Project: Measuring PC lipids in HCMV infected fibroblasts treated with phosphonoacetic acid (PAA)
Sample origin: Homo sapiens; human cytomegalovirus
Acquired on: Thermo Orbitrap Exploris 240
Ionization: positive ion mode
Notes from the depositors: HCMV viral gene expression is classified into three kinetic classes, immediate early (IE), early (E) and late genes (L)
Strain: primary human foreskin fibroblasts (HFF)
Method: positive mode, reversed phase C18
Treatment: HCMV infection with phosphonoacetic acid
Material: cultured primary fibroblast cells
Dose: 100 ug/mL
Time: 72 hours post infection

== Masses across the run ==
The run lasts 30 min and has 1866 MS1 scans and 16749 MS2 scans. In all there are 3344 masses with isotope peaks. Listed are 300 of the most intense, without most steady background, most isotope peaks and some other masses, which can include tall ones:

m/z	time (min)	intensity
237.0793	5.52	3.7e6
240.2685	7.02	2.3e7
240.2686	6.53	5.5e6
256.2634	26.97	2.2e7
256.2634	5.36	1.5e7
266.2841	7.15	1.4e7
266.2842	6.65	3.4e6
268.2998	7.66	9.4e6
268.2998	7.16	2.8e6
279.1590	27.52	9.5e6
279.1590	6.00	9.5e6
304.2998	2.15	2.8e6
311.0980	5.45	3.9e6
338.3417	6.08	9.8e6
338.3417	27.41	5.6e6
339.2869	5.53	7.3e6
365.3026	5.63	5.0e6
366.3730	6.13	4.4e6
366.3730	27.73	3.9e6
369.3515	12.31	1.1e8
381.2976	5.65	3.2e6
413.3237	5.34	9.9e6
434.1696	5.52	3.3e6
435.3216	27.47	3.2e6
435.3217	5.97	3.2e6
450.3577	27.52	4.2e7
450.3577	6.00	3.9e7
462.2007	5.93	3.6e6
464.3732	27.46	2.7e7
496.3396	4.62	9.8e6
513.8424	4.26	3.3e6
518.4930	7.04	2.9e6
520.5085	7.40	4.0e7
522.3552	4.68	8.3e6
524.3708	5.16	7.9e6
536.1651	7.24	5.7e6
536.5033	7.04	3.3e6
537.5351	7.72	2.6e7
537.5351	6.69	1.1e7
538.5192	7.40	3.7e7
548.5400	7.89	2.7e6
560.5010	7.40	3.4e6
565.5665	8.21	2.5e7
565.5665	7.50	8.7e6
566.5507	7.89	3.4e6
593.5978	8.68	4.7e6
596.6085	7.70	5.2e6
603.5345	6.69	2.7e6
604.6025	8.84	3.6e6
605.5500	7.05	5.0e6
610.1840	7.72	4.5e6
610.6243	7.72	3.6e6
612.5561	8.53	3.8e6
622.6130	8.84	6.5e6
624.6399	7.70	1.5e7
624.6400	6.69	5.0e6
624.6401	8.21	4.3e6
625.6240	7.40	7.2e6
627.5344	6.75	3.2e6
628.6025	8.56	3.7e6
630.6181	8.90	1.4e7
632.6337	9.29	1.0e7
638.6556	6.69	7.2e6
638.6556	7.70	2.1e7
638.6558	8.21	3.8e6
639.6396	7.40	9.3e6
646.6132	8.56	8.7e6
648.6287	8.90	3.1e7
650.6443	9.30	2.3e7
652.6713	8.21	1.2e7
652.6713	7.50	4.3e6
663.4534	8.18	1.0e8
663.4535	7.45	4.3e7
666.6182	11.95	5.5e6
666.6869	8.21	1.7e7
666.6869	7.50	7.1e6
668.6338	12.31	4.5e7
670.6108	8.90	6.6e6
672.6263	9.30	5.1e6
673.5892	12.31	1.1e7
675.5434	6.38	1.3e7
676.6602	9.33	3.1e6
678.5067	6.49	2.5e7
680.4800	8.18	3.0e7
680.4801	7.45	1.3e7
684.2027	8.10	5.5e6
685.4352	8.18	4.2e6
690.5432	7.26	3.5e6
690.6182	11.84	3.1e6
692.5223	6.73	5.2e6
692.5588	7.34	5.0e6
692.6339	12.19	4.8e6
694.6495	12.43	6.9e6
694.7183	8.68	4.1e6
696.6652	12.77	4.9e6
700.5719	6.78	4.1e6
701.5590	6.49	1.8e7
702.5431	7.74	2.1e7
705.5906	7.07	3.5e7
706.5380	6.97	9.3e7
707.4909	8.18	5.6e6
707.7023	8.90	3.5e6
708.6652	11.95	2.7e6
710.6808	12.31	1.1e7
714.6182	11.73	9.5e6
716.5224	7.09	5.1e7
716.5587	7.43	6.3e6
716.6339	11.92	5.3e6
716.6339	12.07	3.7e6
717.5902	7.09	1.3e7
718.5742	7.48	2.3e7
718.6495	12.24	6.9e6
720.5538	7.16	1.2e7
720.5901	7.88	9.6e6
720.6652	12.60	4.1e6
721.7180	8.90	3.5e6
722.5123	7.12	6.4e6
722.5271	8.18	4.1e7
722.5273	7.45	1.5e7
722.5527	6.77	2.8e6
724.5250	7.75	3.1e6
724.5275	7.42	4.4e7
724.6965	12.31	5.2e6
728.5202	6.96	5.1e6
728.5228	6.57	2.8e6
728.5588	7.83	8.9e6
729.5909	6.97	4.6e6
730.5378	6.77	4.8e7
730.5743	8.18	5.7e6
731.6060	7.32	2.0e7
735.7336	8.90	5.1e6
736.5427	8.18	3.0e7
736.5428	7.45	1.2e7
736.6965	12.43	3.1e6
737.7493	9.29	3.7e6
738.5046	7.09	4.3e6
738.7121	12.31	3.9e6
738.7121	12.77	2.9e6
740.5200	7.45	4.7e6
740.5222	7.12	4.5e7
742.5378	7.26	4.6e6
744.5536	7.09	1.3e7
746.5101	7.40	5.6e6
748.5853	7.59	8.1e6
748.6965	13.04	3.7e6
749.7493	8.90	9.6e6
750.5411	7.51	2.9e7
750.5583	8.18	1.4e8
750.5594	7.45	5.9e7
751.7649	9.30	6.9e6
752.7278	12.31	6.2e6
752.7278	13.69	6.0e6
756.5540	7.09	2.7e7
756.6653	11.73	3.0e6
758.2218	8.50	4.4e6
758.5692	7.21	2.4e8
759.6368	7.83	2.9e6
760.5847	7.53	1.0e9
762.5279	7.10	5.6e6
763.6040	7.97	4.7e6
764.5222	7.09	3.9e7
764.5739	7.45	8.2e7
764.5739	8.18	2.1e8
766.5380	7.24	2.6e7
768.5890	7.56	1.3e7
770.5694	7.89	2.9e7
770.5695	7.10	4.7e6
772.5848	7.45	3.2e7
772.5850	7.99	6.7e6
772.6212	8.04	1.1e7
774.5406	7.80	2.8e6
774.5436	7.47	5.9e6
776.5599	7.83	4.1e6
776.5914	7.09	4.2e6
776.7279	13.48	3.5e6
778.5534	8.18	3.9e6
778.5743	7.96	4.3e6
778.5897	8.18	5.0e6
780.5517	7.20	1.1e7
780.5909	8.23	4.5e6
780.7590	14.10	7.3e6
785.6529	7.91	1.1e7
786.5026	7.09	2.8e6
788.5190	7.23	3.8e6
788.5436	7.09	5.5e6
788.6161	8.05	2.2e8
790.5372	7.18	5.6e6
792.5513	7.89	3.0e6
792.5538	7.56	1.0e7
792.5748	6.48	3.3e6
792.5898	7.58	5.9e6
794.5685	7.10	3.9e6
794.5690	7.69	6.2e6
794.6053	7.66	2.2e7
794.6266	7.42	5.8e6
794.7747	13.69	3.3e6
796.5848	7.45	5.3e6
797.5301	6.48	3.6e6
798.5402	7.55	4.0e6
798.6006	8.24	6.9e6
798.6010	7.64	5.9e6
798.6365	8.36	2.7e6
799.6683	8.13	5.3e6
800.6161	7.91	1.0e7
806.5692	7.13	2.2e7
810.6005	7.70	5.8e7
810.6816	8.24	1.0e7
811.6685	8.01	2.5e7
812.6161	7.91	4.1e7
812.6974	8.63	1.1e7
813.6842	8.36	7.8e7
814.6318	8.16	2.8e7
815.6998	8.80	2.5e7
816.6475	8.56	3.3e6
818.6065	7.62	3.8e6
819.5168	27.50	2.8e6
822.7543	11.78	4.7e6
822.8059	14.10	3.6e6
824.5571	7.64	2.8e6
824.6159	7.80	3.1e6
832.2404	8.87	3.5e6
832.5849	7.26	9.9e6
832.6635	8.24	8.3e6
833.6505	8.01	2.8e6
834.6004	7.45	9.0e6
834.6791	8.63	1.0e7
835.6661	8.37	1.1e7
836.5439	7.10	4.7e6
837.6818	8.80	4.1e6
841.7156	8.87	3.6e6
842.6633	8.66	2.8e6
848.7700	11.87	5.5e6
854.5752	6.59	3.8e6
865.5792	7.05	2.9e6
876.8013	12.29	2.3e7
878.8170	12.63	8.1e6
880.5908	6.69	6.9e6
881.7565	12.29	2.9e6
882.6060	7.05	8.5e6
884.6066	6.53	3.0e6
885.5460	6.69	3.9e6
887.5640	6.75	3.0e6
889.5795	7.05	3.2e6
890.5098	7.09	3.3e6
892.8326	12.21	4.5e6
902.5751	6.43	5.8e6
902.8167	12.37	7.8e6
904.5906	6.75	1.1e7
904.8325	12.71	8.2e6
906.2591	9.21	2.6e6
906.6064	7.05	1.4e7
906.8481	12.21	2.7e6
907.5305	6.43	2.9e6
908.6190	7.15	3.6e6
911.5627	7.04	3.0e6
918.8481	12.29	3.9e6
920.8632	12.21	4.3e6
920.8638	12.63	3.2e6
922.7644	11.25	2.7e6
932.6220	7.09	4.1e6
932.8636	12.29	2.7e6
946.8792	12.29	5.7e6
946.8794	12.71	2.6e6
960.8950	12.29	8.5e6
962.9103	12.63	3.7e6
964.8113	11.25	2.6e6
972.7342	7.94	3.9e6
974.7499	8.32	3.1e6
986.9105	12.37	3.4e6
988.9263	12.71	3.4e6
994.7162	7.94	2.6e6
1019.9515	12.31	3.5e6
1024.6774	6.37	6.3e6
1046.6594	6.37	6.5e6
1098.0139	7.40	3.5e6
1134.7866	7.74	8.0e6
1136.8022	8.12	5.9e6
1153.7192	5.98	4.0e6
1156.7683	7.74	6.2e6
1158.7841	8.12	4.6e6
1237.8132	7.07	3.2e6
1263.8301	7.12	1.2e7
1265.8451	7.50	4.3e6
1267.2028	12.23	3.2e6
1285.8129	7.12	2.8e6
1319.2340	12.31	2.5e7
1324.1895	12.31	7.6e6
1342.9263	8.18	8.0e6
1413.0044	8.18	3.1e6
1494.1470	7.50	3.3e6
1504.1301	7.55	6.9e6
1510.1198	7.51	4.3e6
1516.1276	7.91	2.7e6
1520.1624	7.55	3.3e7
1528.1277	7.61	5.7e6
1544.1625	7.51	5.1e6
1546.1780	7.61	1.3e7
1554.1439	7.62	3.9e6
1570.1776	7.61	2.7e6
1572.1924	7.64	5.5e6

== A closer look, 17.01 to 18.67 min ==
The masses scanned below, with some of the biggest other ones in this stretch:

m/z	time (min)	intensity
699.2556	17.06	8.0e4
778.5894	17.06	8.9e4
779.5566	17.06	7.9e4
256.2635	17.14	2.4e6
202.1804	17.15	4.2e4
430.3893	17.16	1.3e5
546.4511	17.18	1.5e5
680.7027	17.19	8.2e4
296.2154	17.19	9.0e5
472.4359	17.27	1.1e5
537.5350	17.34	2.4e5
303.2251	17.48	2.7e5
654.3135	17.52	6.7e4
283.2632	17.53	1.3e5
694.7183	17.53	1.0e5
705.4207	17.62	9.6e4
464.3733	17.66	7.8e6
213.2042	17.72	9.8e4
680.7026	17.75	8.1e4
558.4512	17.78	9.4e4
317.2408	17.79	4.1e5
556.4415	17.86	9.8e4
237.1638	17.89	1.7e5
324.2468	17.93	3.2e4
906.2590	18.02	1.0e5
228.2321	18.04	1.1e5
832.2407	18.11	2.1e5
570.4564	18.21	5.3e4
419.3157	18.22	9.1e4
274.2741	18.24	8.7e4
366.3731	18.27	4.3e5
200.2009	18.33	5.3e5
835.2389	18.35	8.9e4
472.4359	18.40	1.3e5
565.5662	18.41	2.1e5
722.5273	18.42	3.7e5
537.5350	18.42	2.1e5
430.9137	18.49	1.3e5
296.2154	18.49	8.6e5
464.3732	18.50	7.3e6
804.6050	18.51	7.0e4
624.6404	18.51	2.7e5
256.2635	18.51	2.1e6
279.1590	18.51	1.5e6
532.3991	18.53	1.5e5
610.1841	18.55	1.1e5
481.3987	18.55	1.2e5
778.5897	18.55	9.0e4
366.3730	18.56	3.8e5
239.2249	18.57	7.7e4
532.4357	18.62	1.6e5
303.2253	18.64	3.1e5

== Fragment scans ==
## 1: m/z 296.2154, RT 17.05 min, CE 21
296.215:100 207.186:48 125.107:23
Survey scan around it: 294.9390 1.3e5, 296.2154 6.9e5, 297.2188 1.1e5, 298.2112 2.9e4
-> Ion C16H30N3S+; neutral C16H29N3S, RDBE 4; structure open.
Fragment ions: m/z 125.107 C7H13N2+ | m/z 207.186 C13H23N2+ loss of C3H7NS | m/z 296.215 C16H30N3S+ precursor

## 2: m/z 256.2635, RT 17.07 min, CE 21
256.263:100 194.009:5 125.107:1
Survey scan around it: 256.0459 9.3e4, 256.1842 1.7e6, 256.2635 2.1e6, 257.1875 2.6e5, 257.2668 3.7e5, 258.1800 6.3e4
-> The ion is C16H34NO+. Possibly formed in the source.

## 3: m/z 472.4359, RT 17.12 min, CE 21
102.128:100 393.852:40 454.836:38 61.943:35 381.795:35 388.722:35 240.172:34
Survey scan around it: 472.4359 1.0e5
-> Tentative composition C28H58NO4+. Much of the strong signal is not assigned to this ion.

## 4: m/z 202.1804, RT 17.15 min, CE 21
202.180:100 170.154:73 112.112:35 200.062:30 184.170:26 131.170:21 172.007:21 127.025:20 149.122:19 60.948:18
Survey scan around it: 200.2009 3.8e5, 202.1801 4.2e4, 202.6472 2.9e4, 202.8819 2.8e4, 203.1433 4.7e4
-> Tentative composition C11H24NO2+. This spectrum alone may not be enough to confirm it. Confidence 0.84.
Candidates for C11H23NO2 [M+H]+, with the chance of each: 0.16 11-aminoundecanoicacid, NCCCCCCCCCCC(=O)O | 0.84 none of these
Fragment ions: m/z 112.112 C7H14N+ loss of C4H10O2 | m/z 170.154 C10H20NO+ loss of CH4O | m/z 184.170 C11H22NO+ loss of H2O | m/z 202.180 C11H24NO2+ precursor

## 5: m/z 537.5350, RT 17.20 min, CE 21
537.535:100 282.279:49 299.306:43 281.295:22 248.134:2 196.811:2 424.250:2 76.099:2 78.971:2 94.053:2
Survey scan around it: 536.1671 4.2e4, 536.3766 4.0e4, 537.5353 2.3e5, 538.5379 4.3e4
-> Likely N-[2-(hexadecanoylamino)ethyl]hexadecanamide, CCCCCCCCCCCCCCCC(=O)NCCNC(=O)CCCCCCCCCCCCCCC or a close isomer (C34H68N2O2, [M+H]+). Confidence 0.71. Likely class: Fatty Acyls.
Fragment ions: m/z 281.295 C18H37N2+ | m/z 282.279 C18H36NO+ | m/z 299.306 C18H39N2O+ | m/z 537.535 C34H69N2O2+ precursor

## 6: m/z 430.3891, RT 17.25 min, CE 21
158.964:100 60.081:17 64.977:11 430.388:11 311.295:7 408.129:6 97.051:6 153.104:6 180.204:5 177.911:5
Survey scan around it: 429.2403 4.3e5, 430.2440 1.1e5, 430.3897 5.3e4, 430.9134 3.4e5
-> Unassigned. The spectrum may be mixed.

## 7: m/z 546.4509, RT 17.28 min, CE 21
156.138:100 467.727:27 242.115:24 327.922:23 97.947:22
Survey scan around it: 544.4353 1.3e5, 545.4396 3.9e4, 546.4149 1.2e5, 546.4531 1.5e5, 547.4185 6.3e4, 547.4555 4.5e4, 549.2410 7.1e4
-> Ranked ion formulas (unconfirmed): C34H60NO4+ 0.35.

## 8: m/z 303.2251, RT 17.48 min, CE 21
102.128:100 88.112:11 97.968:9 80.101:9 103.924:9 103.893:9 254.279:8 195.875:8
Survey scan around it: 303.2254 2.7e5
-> Not annotated.

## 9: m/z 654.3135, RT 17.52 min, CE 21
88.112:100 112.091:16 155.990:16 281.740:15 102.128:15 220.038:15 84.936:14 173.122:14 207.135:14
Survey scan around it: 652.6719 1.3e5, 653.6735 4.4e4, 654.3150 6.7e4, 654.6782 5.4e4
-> No annotation. The spectrum may be mixed.

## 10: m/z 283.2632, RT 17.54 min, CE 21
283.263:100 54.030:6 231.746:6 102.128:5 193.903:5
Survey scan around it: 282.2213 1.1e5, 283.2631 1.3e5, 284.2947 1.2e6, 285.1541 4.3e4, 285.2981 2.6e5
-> Tentative composition C18H35O2+.

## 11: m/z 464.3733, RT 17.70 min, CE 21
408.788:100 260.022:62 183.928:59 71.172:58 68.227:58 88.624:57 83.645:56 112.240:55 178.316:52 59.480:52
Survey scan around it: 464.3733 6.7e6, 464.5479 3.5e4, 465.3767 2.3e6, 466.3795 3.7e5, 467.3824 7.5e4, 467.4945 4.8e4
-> Tentative composition C28H50NO4+. Much of the strong signal is not assigned to this ion.

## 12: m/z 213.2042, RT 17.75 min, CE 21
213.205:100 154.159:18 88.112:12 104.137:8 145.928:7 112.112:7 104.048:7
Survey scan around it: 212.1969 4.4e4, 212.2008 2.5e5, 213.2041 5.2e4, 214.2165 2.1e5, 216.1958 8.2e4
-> The ion is C13H26NO+. What was isolated is the M+1 isotope of that ion. Confidence 0.97.

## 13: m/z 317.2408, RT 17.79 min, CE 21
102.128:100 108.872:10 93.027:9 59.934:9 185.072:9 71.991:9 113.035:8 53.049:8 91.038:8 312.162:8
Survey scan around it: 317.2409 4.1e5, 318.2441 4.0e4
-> No confident match or formula.

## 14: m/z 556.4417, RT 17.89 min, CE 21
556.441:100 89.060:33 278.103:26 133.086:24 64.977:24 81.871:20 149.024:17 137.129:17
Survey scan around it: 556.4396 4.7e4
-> Tentatively Octaethylene glycol monododecyl ether, CCCCCCCCCCCCOCCOCCOCCOCCOCCOCCOCCOCCO or a related isomer (C28H58O9, [M+NH4]+).

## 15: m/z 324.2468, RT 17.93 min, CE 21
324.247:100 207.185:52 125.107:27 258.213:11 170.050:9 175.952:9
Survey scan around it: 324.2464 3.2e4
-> Ranked ion formulas (unconfirmed): C18H34N3S+ 0.42.

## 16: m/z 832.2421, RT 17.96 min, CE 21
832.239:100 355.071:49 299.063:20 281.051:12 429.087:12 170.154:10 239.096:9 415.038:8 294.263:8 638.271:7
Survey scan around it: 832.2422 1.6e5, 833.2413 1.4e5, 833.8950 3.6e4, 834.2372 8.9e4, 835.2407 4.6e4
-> Unknown.

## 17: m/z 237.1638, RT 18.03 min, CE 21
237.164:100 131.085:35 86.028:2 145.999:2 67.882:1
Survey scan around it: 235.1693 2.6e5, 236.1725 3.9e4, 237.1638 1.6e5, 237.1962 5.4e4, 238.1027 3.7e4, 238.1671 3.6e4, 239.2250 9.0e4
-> Tentative composition C18H21+. Confidence 0.71.
Fragment ions: m/z 131.085 C10H11+ | m/z 237.164 C18H21+ precursor

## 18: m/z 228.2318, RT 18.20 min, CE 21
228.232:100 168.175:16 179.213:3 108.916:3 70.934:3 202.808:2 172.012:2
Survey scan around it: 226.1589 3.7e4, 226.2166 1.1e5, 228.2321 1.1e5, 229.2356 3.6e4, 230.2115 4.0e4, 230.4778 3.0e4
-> The ion is C14H30NO+. A better scan would help confirm this. Confidence 0.95.
Fragment ions: m/z 168.175 C11H22N+ loss of C3H8O | m/z 228.232 C14H30NO+ precursor

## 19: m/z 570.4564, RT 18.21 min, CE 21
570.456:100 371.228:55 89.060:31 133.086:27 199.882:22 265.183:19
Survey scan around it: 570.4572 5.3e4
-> Tentative composition C29H64NO9+. Confidence 0.54.
Fragment ions: m/z 89.060 C4H9O2+ | m/z 133.086 C6H13O3+ | m/z 371.228 C16H35O9+ | m/z 570.456 C29H64NO9+ precursor

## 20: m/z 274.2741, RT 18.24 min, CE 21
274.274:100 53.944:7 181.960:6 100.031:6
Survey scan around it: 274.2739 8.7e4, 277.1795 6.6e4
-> Tentative composition C16H36NO2+.

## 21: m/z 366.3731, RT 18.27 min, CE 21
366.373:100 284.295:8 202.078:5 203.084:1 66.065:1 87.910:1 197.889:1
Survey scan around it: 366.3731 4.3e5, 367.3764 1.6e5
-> Tentative composition C24H48NO+. Confidence 0.81.
Fragment ions: m/z 284.295 C18H38NO+ loss of C6H10 | m/z 366.373 C24H48NO+ precursor

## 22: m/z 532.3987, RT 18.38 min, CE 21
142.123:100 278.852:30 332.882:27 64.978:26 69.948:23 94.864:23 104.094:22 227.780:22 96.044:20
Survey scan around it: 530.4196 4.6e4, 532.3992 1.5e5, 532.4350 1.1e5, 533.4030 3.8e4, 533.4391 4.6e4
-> Not annotated.

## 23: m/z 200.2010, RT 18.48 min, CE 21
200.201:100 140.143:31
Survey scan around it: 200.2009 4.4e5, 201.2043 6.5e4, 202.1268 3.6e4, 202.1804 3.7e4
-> Likely formula C12H25NO ([M+H]+, ion C12H26NO+). Confidence 0.76.
Fragment ions: m/z 140.143 C9H18N+ loss of C3H8O | m/z 200.201 C12H26NO+ precursor

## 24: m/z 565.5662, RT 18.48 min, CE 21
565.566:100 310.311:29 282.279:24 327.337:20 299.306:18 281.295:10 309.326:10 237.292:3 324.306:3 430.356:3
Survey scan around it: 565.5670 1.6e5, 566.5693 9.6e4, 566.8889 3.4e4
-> Likely N-[2-(hexadecanoylamino)ethyl]octadecanamide, CCCCCCCCCCCCCCCCCC(=O)NCCNC(=O)CCCCCCCCCCCCCCC or a close isomer (C36H72N2O2, [M+H]+). Confidence 0.72.
Fragment ions: m/z 281.295 C18H37N2+ | m/z 282.279 C18H36NO+ | m/z 299.306 C18H39N2O+ | m/z 309.326 C20H41N2+ | m/z 310.311 C20H40NO+ | m/z 327.337 C20H43N2O+ | m/z 565.566 C36H73N2O2+ precursor

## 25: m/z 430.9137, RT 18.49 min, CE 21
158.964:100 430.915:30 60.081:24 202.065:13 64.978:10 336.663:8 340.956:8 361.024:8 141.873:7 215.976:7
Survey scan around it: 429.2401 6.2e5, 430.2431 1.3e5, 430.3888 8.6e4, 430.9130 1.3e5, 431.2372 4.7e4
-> Reads as salt cluster ion. A better scan would help confirm this. Confidence 0.78. The spectrum may be mixed.

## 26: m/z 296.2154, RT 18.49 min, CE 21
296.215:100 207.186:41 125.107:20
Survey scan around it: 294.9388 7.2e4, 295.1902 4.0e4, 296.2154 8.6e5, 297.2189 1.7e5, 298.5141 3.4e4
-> Ranked ion formulas (unconfirmed): C16H30N3S+ 0.86. The first would be C16H29N3S as [M+H]+. If C16H30N3S+: assigned ions: 207.186 C13H23N2+, 125.107 C7H13N2+.

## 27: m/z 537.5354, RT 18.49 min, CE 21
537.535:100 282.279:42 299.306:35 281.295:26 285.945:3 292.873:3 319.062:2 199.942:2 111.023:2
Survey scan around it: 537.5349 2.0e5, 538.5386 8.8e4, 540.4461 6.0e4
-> Likely N-[2-(hexadecanoylamino)ethyl]hexadecanamide, CCCCCCCCCCCCCCCC(=O)NCCNC(=O)CCCCCCCCCCCCCCC or a close isomer (C34H68N2O2, [M+H]+). Confidence 0.71. Likely class: Fatty Acyls.
Fragment ions: m/z 281.295 C18H37N2+ | m/z 282.279 C18H36NO+ | m/z 299.306 C18H39N2O+ | m/z 537.535 C34H69N2O2+ precursor

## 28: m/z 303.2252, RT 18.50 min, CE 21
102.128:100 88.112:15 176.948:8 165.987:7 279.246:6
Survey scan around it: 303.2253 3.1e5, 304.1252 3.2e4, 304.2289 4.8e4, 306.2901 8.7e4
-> No annotation.

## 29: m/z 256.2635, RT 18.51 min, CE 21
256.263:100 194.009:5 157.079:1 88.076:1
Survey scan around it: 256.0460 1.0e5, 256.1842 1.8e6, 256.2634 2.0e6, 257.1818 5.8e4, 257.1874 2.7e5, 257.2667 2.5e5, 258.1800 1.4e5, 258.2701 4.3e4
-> The ion is C16H34NO+. Possibly formed in the source.

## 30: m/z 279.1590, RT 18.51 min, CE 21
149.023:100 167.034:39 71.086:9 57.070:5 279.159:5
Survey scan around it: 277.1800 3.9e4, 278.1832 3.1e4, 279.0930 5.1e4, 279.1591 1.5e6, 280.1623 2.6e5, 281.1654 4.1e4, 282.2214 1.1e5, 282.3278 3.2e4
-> Tentatively MEHP, CCCCC(CC)COC(=O)c1ccccc1C(=O)O (C16H22O4, [M+H]+). Confidence 0.67. Likely class: Benzene and substituted derivatives.
Candidates for C16H22O4 [M+H]+, with the chance of each: 0.67 MEHP, CCCCC(CC)COC(=O)c1ccccc1C(=O)O | 0.04 Octyl hydrogen phthalate, CCCCCCCCOC(=O)c1ccccc1C(=O)O | 0.29 none of these
Fragment ions: m/z 57.070 C4H9+ | m/z 71.086 C5H11+ | m/z 149.023 C8H5O3+ | m/z 167.034 C8H7O4+ | m/z 279.159 C16H23O4+ precursor

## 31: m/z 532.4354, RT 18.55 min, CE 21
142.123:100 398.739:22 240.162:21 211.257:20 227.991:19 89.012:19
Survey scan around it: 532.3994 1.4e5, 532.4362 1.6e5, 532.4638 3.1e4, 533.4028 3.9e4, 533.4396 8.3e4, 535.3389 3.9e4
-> Ranked ion formulas (unconfirmed): C33H58NO4+ 0.14. The spectrum may be mixed.

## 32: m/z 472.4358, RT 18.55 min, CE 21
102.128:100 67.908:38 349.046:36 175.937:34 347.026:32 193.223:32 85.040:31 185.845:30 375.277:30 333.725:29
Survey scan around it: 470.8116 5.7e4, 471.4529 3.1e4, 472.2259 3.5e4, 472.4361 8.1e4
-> Tentative composition C28H58NO4+. A better scan would help confirm this. Much of the strong signal is not assigned to this ion.

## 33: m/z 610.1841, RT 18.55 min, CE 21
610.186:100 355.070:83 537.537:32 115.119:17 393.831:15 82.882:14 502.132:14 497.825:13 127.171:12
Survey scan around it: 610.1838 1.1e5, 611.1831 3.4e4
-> Reads as siloxane background ion. A better scan would help confirm this. Confidence 0.93.

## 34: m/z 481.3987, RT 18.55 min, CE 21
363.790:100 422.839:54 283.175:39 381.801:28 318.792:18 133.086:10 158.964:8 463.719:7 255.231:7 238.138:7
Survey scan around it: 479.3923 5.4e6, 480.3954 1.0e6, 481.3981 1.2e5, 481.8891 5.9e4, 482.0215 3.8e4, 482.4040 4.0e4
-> Tentative composition C28H53N2O4+. Another ion of the same compound would help confirm this. Much of the strong signal is not assigned to this ion.

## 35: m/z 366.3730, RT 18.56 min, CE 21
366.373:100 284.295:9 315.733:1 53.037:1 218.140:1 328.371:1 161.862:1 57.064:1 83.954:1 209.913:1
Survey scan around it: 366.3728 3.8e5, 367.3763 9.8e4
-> Tentative composition C24H48NO+. Confidence 0.68.
Candidates for C24H47NO [M+H]+, with the chance of each: 0.12 N-cyclohexyloctadecanamide, CCCCCCCCCCCCCCCCCC(=O)NC1CCCCC1 | 0.88 none of these
Fragment ions: m/z 284.295 C18H38NO+ loss of C6H10 | m/z 366.373 C24H48NO+ precursor

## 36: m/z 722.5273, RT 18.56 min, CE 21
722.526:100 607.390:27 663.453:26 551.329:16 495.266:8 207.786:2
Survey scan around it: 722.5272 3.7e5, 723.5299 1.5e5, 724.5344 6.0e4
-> Neutral losses: C3H9N to 663.453. Ranked ion formulas (unconfirmed): C45H73NO4P+ 0.27.

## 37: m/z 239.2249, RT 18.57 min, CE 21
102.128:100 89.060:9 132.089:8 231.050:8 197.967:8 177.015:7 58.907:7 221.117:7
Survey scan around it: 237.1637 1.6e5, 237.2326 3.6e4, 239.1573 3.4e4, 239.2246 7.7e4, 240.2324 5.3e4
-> Unknown.

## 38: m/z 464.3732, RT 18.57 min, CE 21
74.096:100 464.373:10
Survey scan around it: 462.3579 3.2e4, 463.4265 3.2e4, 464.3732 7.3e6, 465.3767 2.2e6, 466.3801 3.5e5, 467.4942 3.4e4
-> Tentative composition C28H50NO4+. Confidence 0.71.
Fragment ions: m/z 74.096 C4H12N+ | m/z 464.373 C28H50NO4+ precursor

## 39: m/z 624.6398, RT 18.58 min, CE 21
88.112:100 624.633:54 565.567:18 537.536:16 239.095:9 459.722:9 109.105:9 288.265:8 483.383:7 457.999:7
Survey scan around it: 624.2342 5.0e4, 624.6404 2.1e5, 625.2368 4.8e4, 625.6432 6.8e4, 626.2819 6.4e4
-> Neutral losses: C3H9N to 565.567. Ranked ion formulas (unconfirmed): C39H82N3O2+ 0.26.

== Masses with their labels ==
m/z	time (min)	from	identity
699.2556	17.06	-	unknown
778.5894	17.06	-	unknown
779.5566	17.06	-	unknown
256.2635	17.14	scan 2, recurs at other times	probably C16H34NO+ (perhaps background, or a peak's tail)
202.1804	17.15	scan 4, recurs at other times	tentatively C11H24NO2+ (perhaps background, or a peak's tail)
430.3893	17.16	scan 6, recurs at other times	unknown (perhaps background, or a peak's tail)
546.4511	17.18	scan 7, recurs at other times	unknown (perhaps background, or a peak's tail)
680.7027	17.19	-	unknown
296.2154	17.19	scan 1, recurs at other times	C16H30N3S+ (perhaps background, or a peak's tail)
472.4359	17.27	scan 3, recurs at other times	tentatively C28H58NO4+ (the spectrum may be mixed) (perhaps background, or a peak's tail)
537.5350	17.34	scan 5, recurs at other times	likely N-[2-(hexadecanoylamino)ethyl]hexadecanamide or an isomer, C34H68N2O2 [M+H]+, usually a lab contaminant (perhaps background, or a peak's tail)
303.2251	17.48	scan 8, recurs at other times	unknown (perhaps background, or a peak's tail)
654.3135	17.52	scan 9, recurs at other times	unknown (perhaps background, or a peak's tail)
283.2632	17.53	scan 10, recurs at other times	tentatively C18H35O2+ (perhaps background, or a peak's tail)
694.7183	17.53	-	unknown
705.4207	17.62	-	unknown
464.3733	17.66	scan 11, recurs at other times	tentatively C28H50NO4+ (the spectrum may be mixed) (perhaps background, or a peak's tail)
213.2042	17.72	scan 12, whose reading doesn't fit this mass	unknown
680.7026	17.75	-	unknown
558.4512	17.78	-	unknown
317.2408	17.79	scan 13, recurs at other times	unknown (perhaps background, or a peak's tail)
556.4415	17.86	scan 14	tentatively Octaethylene glycol monododecyl ether or an isomer, C28H58O9 [M+NH4]+, usually a lab contaminant
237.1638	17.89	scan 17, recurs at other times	tentatively C18H21+ (perhaps background, or a peak's tail)
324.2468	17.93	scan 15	unknown
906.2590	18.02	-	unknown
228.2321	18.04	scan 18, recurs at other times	probably C14H30NO+ (perhaps background, or a peak's tail)
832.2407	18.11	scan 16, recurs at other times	unknown (perhaps background, or a peak's tail)
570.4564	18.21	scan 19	tentatively C29H64NO9+
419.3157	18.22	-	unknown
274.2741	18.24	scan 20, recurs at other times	tentatively C16H36NO2+ (perhaps background, or a peak's tail)
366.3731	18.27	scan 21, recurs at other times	tentatively C24H48NO+ (perhaps background, or a peak's tail)
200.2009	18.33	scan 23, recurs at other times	probably C12H25NO [M+H]+ (perhaps background, or a peak's tail)
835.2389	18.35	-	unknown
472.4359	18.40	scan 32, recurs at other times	tentatively C28H58NO4+ (the spectrum may be mixed) (perhaps background, or a peak's tail)
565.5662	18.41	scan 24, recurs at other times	likely N-[2-(hexadecanoylamino)ethyl]octadecanamide or an isomer, C36H72N2O2 [M+H]+, usually a lab contaminant (perhaps background, or a peak's tail)
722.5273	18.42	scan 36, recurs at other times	unknown (perhaps background, or a peak's tail)
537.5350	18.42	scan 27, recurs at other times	likely N-[2-(hexadecanoylamino)ethyl]hexadecanamide or an isomer, C34H68N2O2 [M+H]+, usually a lab contaminant (perhaps background, or a peak's tail)
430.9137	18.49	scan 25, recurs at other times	probably a salt cluster ion (perhaps background, or a peak's tail)
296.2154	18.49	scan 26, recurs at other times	unknown (perhaps background, or a peak's tail)
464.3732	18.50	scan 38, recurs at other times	tentatively C28H50NO4+ (perhaps background, or a peak's tail)
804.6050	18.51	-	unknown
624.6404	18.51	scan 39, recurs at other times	unknown (perhaps background, or a peak's tail)
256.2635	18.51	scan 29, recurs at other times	probably C16H34NO+ (perhaps background, or a peak's tail)
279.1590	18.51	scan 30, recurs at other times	tentatively MEHP, C16H22O4 [M+H]+, usually a lab contaminant (perhaps background, or a peak's tail)
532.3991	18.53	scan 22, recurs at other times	unknown (perhaps background, or a peak's tail)
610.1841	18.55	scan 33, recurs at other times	probably a siloxane background ion (perhaps background, or a peak's tail)
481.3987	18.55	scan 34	tentatively C28H53N2O4+ (the spectrum may be mixed)
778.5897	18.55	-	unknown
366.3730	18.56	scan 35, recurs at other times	tentatively C24H48NO+ (perhaps background, or a peak's tail)
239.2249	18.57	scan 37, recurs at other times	unknown (perhaps background, or a peak's tail)
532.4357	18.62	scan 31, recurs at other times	unknown (perhaps background, or a peak's tail)
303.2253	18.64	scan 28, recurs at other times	unknown (perhaps background, or a peak's tail)